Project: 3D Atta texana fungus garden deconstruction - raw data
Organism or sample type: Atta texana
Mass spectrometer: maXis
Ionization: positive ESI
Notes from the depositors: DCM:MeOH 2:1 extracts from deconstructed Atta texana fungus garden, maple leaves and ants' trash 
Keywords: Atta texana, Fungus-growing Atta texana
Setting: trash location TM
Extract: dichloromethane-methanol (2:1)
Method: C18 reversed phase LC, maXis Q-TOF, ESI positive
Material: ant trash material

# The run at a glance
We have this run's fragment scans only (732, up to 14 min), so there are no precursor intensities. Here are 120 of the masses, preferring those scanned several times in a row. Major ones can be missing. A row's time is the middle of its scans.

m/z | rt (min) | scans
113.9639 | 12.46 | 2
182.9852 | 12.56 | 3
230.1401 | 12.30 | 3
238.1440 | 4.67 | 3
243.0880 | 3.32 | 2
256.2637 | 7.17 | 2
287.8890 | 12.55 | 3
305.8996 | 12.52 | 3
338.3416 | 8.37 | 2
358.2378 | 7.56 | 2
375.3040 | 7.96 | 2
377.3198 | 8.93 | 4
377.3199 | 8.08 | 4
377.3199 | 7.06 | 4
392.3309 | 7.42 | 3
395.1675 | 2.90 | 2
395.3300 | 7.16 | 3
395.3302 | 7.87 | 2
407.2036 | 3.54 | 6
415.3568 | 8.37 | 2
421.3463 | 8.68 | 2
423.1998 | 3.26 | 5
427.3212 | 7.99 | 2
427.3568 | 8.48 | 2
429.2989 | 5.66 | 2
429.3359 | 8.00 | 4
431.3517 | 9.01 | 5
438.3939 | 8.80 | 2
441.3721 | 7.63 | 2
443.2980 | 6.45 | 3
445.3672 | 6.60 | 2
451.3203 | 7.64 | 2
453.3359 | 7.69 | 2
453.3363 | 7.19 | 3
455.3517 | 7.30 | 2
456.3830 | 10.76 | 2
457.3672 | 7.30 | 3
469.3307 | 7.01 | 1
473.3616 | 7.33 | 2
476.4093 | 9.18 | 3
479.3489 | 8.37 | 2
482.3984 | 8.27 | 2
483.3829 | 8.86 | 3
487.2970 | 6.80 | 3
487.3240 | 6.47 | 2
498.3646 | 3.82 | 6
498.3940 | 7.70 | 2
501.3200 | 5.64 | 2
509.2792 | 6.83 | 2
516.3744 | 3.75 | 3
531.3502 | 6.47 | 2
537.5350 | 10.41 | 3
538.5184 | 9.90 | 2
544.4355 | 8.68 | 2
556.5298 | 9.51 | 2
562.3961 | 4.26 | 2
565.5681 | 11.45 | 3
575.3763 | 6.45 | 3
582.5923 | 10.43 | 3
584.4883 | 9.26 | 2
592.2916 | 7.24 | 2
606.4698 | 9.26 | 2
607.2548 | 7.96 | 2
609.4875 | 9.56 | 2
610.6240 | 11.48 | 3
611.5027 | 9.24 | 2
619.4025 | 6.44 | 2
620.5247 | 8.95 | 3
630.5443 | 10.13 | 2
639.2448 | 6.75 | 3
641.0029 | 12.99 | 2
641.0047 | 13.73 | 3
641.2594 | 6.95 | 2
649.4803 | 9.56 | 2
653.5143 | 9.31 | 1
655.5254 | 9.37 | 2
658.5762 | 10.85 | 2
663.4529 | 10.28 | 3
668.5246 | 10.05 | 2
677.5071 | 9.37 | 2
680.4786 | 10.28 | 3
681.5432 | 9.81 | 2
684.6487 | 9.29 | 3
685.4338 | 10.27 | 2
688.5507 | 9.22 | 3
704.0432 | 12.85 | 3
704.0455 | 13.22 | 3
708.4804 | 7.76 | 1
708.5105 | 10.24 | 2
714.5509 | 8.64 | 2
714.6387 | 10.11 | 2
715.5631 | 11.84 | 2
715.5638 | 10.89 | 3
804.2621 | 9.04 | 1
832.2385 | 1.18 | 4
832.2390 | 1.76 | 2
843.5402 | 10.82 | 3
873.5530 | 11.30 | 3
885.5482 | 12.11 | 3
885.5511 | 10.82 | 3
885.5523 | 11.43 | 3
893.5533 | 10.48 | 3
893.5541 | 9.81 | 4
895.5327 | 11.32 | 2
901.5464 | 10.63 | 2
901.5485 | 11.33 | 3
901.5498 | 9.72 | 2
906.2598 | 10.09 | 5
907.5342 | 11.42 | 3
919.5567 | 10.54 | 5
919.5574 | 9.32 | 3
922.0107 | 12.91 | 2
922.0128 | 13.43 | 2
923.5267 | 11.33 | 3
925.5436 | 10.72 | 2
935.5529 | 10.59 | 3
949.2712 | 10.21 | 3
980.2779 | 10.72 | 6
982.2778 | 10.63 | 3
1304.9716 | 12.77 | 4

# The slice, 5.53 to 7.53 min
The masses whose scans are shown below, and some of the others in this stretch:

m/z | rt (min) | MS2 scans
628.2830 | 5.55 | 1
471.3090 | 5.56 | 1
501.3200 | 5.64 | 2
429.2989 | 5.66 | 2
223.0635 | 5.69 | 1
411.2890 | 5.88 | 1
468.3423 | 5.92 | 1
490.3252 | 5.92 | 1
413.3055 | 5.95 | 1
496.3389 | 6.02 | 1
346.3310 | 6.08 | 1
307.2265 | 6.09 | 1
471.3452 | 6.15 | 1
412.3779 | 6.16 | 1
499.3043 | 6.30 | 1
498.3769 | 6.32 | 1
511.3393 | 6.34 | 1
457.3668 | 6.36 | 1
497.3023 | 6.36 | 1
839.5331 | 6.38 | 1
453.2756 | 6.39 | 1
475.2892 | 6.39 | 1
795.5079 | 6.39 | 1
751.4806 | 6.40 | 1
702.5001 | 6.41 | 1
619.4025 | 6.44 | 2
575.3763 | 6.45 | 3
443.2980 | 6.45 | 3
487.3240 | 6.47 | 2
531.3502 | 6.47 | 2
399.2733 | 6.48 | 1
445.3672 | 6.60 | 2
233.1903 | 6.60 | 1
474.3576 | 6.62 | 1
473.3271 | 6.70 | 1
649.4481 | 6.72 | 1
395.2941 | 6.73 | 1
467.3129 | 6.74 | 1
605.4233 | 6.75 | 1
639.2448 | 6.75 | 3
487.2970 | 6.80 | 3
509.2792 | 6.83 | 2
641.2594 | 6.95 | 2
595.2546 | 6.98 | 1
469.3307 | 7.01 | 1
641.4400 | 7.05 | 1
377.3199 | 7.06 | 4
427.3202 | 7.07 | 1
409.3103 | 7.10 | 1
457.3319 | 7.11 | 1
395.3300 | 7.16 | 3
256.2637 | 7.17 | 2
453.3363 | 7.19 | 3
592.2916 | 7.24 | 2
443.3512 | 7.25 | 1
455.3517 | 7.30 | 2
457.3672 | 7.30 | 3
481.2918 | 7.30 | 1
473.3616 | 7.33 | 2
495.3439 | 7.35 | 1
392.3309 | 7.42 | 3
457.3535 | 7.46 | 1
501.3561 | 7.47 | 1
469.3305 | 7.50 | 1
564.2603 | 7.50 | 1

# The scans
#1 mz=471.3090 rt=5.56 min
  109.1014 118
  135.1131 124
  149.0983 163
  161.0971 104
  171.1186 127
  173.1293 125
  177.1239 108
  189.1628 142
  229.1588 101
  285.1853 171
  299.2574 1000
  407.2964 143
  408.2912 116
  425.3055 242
Composition C29H43O5+; not identified further.
Peaks: 109.1014 C8H13+ | 189.1628 C14H21+ | 229.1588 C16H21O+ | 285.1853 C19H25O2+ (loss of C10H18O3) | 299.2574 C18H35O3+ (loss of C11H8O2) | 425.3055 C28H41O3+ (loss of CH2O2)

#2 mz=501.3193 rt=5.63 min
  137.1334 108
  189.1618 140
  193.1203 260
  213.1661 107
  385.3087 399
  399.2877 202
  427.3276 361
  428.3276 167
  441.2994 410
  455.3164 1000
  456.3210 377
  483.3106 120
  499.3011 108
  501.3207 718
Likely formula C30H44O6 ([M+H]+, ion C30H45O6+).
Peaks: 385.3087 C26H41O2+ (loss of C4H4O4) | 399.2877 C26H39O3+ (loss of C4H6O3) | 428.3276 C28H44O3+• | 441.2994 C28H41O4+ (loss of C2H4O2) | 455.3164 C29H43O4+ (loss of CH2O2) | 483.3106 C30H43O5+ (loss of H2O) | 501.3207 C30H45O6+ precursor

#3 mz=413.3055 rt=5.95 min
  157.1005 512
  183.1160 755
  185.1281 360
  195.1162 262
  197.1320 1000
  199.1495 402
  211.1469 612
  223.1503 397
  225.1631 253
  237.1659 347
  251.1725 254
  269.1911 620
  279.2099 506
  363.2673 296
Composition C27H41O3+; not identified further.
Peaks: 157.1005 C12H13+ | 183.1160 C14H15+ | 195.1162 C15H15+ | 197.1320 C15H17+ | 211.1469 C16H19+ | 225.1631 C17H21+ (loss of C10H20O3) | 269.1911 C19H25O+ (loss of C8H16O2) | 279.2099 C21H27+ (loss of C6H14O3) | 363.2673 C26H35O+

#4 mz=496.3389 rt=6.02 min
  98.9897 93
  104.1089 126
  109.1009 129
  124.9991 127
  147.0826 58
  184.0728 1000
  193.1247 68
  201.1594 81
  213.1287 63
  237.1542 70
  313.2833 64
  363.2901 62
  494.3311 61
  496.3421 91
Composition C24H51NO7P+; not identified further.
Peaks: 109.1009 C8H13+ | 124.9991 C2H6O4P+ | 184.0728 C5H15NO4P+ | 363.2901 C23H39O3+ | 496.3421 C24H51NO7P+ precursor

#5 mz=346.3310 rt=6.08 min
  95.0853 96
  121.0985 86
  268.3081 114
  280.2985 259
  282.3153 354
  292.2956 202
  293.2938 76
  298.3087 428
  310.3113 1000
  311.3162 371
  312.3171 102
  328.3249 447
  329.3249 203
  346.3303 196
Likely formula C20H43NO3 ([M+H]+, ion C20H44NO3+).
Peaks: 95.0853 C7H11+ | 280.2985 C19H38N+ | 282.3153 C19H40N+ (loss of CH2O2 + H2O) | 298.3087 C19H40NO+ (loss of CH4O2) | 310.3113 C20H40NO+ (loss of 2 H2O) | 346.3303 C20H44NO3+ precursor

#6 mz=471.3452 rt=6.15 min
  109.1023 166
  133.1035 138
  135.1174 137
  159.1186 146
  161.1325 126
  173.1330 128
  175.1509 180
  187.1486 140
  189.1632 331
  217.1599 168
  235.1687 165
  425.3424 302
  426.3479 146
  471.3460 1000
Composition C30H47O4+; not identified further. Likely class: Prenol lipids.
Possible structures for C30H46O4 [M+H]+ (probability): 0.10 enoxolone, CC1(C(=O)O)CCC2(C)CCC3(C)C(=CC(=O)C4C5(C)CCC(O)C(C)(C)C5CCC43C)C2C1 | 0.04 CC1(OC=O)CCC2(C)CCC3(C)C(=CC(=O)C4C5(C)CCC(O)C(C)(C)C5CCC43C)C2C1 | 0.04 Obtusilin, CC1CCC2(C(=O)O)CCC3(C)C(=CC(=O)C4C5(C)CCC(O)C(C)(C)C5CCC43C)C2C1C | 0.82 something else
Peaks: 135.1174 C10H15+ | 161.1325 C12H17+ | 173.1330 C13H17+ | 187.1486 C14H19+ | 189.1632 C14H21+ | 235.1687 C15H23O2+ | 425.3424 C29H45O2+ (loss of CH2O2) | 471.3460 C30H47O4+ precursor

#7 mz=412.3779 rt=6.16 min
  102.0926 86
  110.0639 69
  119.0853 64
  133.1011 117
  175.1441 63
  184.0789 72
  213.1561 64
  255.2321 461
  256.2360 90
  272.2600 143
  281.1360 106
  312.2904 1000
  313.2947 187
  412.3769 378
Composition C25H50NO3+; not identified further.
Peaks: 119.0853 C9H11+ | 133.1011 C10H13+ | 255.2321 C16H31O2+ (loss of C9H19NO) | 312.2904 C19H38NO2+ (loss of C6H12O) | 412.3769 C25H50NO3+ precursor

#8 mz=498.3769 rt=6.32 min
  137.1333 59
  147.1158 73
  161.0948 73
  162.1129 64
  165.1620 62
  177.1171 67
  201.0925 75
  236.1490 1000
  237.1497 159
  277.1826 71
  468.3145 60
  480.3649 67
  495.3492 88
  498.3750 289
Best ion formula, uncertain: C28H52NO6+.
Peaks: 137.1333 C10H17+ | 147.1158 C11H15+ | 162.1129 C7H16NO3+ | 236.1490 C10H22NO5+ | 498.3750 C28H52NO6+ precursor

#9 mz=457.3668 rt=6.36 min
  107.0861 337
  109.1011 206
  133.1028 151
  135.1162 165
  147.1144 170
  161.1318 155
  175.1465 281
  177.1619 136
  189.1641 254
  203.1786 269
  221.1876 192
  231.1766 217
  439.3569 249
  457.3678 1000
Composition C30H49O3+; not identified further. Likely class: Prenol lipids.
Possible structures for C30H48O3 [M+H]+ (probability): 0.07 Katonic acid, CC1(C(=O)O)CCC2(C)CCC3(C)C(=CCC4C5(C)CCC(O)C(C)(C)C5CCC43C)C2C1 | 0.04 Betulinic Acid, C=C(C)C1CCC2(C(=O)O)CCC3(C)C(CCC4C5(C)CCC(O)C(C)(C)C5CCC43C)C12 | 0.89 something else
Peaks: 107.0861 C8H11+ | 109.1011 C8H13+ | 135.1162 C10H15+ | 161.1318 C12H17+ | 189.1641 C14H21+ | 203.1786 C15H23+ | 439.3569 C30H47O2+ (loss of H2O) | 457.3678 C30H49O3+ precursor

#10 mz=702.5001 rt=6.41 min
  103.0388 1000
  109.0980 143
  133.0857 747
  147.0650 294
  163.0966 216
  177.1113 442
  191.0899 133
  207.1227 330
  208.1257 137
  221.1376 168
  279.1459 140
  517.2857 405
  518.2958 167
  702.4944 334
Best ion formula, uncertain: C34H72NO13+.
Peaks: 103.0388 C4H7O3+ | 133.0857 C6H13O3+ | 147.0650 C6H11O4+ | 163.0966 C7H15O4+ | 177.1113 C8H17O4+ | 207.1227 C9H19O5+ | 221.1376 C10H21O5+ | 279.1459 C15H21NO4+• | 517.2857 C22H45O13+ (loss of C12H27N) | 702.4944 C34H72NO13+ precursor

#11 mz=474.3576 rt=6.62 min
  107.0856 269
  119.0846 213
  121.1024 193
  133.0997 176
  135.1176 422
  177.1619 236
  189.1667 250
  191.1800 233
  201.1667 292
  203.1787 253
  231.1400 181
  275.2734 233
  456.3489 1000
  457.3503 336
Composition C29H48NO4+; not identified further.
Peaks: 107.0856 C8H11+ | 119.0846 C9H11+ | 135.1176 C10H15+ | 191.1800 C14H23+ | 203.1787 C15H23+ | 275.2734 C20H35+ (loss of C9H13NO4) | 456.3489 C29H46NO3+ (loss of H2O)

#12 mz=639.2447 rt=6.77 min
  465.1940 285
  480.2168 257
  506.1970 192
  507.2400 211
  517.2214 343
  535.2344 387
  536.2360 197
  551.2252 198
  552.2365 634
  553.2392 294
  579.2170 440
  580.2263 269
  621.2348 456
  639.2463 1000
Likely formula C35H34N4O8 ([M+H]+, ion C35H35N4O8+). Likely class: Tetrapyrroles and derivatives.
Peaks: 480.2168 C31H30NO4+ (loss of C4H5N3O4) | 506.1970 C32H28NO5+ (loss of C3H7N3O3) | 507.2400 C31H31N4O3+ (loss of C4H4O5) | 621.2348 C35H33N4O7+ (loss of H2O) | 639.2463 C35H35N4O8+ precursor

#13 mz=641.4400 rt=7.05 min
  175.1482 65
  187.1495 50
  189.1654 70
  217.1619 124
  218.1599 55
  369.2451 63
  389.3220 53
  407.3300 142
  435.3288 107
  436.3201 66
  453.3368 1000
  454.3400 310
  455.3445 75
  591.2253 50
Likely formula C39H60O7 ([M+H]+, ion C39H61O7+).
Peaks: 175.1482 C13H19+ | 407.3300 C29H43O+ | 453.3368 C30H45O3+ (loss of C9H16O4)

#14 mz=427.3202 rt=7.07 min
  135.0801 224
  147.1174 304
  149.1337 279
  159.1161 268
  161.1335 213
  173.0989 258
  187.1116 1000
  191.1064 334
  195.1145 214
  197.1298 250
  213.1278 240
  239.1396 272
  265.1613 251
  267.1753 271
Composition C28H43O3+; not identified further.

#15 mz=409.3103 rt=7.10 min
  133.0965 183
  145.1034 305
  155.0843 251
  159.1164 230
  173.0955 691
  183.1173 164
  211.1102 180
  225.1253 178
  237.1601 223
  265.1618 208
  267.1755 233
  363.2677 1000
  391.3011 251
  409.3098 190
Best ion formula, uncertain: C28H41O2+. A better scan would help confirm this.

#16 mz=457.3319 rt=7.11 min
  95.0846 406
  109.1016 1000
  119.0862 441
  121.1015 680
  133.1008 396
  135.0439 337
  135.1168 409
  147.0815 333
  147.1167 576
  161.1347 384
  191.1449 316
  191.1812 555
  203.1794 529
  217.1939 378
Best ion formula, uncertain: C29H45O4+.
Peaks: 95.0846 C7H11+ | 109.1016 C8H13+ | 119.0862 C9H11+ | 121.1015 C9H13+ | 133.1008 C10H13+ | 135.0439 C8H7O2+ | 135.1168 C10H15+ | 147.1167 C11H15+ | 203.1794 C15H23+ | 217.1939 C16H25+

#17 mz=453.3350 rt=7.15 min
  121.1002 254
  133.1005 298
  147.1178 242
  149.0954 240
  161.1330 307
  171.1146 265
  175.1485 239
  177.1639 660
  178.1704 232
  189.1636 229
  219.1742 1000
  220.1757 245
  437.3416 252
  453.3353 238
Composition C30H45O3+; not identified further. Likely class: Prenol lipids.
Peaks: 121.1002 C9H13+ | 133.1005 C10H13+ | 149.0954 C10H13O+ | 161.1330 C12H17+ | 175.1485 C13H19+ | 177.1639 C13H21+ | 189.1636 C14H21+ | 219.1742 C15H23O+ | 453.3353 C30H45O3+ precursor

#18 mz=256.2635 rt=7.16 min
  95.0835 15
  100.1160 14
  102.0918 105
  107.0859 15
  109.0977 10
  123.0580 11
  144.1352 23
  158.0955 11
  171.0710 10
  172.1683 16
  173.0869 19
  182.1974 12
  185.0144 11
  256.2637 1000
Best ion formula, uncertain: C16H34NO+.

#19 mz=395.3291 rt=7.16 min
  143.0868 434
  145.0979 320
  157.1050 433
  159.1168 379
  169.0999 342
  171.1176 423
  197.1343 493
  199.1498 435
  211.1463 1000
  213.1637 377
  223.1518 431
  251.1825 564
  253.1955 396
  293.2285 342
Best ion formula, uncertain: C28H43O+. Another ion of the same compound would help confirm this.

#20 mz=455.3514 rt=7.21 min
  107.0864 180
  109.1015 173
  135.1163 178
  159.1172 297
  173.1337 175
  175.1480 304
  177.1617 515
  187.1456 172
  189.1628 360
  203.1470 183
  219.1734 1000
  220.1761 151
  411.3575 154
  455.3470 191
Composition C30H47O3+; not identified further.

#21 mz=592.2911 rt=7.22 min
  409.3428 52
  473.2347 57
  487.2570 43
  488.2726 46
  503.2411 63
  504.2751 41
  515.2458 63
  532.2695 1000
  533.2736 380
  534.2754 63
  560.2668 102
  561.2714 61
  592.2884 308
Likely formula C35H37N5O4 ([M+H]+, ion C35H38N5O4+).
Peaks: 503.2411 C32H31N4O2+ (loss of C3H7NO2) | 504.2751 C32H34N5O+ (loss of C3H4O3) | 515.2458 C33H31N4O2+ (loss of C2H7NO2) | 532.2695 C33H34N5O2+ (loss of C2H4O2) | 560.2668 C34H34N5O3+ (loss of CH4O) | 592.2884 C35H38N5O4+ precursor

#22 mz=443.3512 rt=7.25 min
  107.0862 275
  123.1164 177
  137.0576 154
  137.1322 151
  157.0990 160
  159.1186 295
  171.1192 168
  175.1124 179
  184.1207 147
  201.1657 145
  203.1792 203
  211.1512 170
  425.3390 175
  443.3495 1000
Composition C29H47O3+; not identified further.

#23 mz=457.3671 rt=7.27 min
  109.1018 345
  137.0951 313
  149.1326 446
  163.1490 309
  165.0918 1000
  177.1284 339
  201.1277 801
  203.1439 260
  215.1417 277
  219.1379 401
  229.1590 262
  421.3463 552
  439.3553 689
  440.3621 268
Likely formula C30H48O3 ([M+H]+, ion C30H49O3+).
Peaks: 109.1018 C8H13+ | 137.0951 C9H13O+ | 149.1326 C11H17+ | 165.0918 C10H13O2+ | 201.1277 C14H17O+ | 203.1439 C14H19O+ | 215.1417 C15H19O+ | 219.1379 C14H19O2+ | 229.1590 C16H21O+ | 421.3463 C30H45O+ (loss of 2 H2O) | 439.3553 C30H47O2+ (loss of H2O)

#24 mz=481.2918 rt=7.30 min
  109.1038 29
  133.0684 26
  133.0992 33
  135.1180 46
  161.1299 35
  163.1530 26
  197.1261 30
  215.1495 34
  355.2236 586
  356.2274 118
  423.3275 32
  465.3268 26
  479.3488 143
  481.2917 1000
Likely formula C28H42O5 ([M+Na]+, ion C28H42NaO5+). Likely class: Prenol lipids. A better scan would help confirm this.
Possible structures for C28H42O5 [M+Na]+ (probability): 0.29 Chaxine B, CC(C)C(C)C=CC(C)C1CCC2C(=CC(=O)OC3(C)CCC(O)CC3=O)C(=O)CCC21C | 0.04 CC(C)C(C)C=CC(C)C1CCC2C(=CC(=O)OC3CCC(C)(O)C(=O)C3)C(=O)CCC21C | 0.67 something else
Peaks: 355.2236 C21H32NaO3+ (loss of C7H10O2) | 481.2917 C28H42NaO5+ precursor

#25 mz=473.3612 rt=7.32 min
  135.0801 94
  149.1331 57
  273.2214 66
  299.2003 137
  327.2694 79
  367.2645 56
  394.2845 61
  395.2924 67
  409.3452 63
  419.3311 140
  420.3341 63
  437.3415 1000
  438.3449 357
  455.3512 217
Likely formula C30H48O4 ([M+H]+, ion C30H49O4+).
Peaks: 135.0801 C9H11O+ | 149.1331 C11H17+ | 273.2214 C19H29O+ | 299.2003 C20H27O2+ (loss of C10H22O2) | 327.2694 C23H35O+ (loss of C7H14O3) | 395.2924 C27H39O2+ | 409.3452 C29H45O+ (loss of CH2O2 + H2O) | 419.3311 C30H43O+ (loss of 3 H2O) | 437.3415 C30H45O2+ (loss of 2 H2O) | 455.3512 C30H47O3+ (loss of H2O)

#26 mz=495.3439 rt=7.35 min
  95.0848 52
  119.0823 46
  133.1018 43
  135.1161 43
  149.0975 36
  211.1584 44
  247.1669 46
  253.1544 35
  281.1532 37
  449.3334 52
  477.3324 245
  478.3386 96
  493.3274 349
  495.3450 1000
Appears at about the same time as scan 25, and together they fit one molecule, C30H48O4, as [M+H]+ there and [M+Na]+ here. So this ion is probably C30H48NaO4+.

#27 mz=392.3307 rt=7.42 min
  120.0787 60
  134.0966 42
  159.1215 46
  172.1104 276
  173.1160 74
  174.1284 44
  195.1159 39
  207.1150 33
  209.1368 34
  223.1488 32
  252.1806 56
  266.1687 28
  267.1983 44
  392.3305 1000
By mass alone: 174.1284 C12H16N+, 134.0966 C9H12N+. No formula scored well. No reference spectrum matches.

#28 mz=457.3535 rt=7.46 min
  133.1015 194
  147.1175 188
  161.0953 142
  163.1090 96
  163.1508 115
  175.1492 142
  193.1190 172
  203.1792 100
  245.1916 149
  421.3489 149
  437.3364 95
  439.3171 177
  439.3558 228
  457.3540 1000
By mass alone: 147.1175 C11H15+, 133.1015 C10H13+. No formula scored well. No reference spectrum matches.

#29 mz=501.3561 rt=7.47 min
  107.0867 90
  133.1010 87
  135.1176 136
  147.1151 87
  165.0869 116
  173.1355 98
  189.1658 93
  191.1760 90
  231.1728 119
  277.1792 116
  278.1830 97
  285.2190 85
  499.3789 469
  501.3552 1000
Best ion formula, uncertain: C31H49O5+.

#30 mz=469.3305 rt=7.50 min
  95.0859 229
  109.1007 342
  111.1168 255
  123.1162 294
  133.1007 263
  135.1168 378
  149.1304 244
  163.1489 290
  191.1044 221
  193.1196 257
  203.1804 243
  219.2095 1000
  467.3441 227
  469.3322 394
Composition C30H45O4+; not identified further.
Peaks: 95.0859 C7H11+ | 109.1007 C8H13+ | 111.1168 C8H15+ | 123.1162 C9H15+ | 133.1007 C10H13+ | 135.1168 C10H15+ | 163.1489 C12H19+ | 219.2095 C16H27+ | 469.3322 C30H45O4+ precursor

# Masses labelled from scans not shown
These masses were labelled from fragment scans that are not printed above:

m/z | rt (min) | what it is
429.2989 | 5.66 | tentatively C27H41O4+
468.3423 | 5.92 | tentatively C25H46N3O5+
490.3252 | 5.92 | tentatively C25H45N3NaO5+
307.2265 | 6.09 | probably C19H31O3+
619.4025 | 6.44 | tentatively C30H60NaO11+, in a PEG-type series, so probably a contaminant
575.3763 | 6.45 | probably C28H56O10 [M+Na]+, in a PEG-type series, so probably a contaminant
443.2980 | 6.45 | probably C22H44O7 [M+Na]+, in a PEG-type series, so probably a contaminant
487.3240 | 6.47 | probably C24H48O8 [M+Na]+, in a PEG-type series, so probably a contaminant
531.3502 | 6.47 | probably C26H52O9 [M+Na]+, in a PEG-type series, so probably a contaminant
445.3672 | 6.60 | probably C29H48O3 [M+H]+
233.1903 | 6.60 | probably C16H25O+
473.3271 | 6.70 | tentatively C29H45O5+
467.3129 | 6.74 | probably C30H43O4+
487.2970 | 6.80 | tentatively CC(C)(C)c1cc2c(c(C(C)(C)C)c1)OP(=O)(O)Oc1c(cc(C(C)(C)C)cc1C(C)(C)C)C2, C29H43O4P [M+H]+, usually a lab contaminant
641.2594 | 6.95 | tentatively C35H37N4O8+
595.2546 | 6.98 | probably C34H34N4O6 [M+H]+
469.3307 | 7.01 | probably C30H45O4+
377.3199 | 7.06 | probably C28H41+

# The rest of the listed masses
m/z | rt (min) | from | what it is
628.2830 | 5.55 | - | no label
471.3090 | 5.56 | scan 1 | C29H43O5+
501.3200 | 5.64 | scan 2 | probably C30H44O6 [M+H]+
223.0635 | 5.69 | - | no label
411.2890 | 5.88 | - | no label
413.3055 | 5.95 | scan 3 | C27H41O3+
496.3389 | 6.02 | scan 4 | C24H51NO7P+
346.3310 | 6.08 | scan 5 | probably C20H43NO3 [M+H]+
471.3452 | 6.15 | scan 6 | C30H47O4+
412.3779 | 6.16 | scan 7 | C25H50NO3+
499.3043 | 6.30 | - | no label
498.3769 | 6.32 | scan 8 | tentatively C28H52NO6+
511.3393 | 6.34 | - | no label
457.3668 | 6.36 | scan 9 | C30H49O3+
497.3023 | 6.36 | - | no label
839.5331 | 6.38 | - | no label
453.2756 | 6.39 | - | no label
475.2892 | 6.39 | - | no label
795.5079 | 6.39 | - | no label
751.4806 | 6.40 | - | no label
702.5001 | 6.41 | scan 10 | tentatively C34H72NO13+
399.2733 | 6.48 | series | probably a PEG-type polymer or detergent, in a series with steps of C2H4O
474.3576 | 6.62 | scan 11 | C29H48NO4+
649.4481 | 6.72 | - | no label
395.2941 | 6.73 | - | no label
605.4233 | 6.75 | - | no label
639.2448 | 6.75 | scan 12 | probably C35H34N4O8 [M+H]+
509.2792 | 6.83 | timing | probably [M+Na]+ of the molecule that gives 487.2970 (C29H43O4P), usually a lab contaminant
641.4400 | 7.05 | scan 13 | probably C39H60O7 [M+H]+
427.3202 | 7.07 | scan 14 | probably C28H43O3+
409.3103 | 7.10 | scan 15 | tentatively C28H41O2+
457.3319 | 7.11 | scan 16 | tentatively C29H45O4+
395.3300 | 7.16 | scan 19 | tentatively C28H43O+
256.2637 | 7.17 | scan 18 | tentatively C16H34NO+
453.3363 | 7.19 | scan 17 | C30H45O3+
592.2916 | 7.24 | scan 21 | probably C35H37N5O4 [M+H]+
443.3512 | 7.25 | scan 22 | probably C29H47O3+
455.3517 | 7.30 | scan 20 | probably C30H47O3+
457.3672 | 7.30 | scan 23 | probably C30H48O3 [M+H]+
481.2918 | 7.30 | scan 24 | probably C28H42O5 [M+Na]+
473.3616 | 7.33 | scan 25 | probably C30H48O4 [M+H]+
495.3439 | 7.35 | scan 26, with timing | probably [M+Na]+ of the molecule that gives 473.3616 (C30H48O4)
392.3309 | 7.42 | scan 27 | no label
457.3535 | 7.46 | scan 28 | no label
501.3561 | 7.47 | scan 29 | tentatively C31H49O5+
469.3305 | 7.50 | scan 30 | C30H45O4+
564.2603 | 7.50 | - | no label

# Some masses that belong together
- At 6.80 min, 2 masses probably come from one molecule, tentatively CC(C)(C)c1cc2c(c(C(C)(C)C)c1)OP(=O)(O)Oc1c(cc(C(C)(C)C)cc1C(C)(C)C)C2 (C29H43O4P), usually a lab contaminant: 487.2970 [M+H]+ and 509.2792 [M+Na]+.
- At 7.33 min, 2 masses probably come from one molecule, C30H48O4: 473.3616 [M+H]+ and 495.3439 [M+Na]+.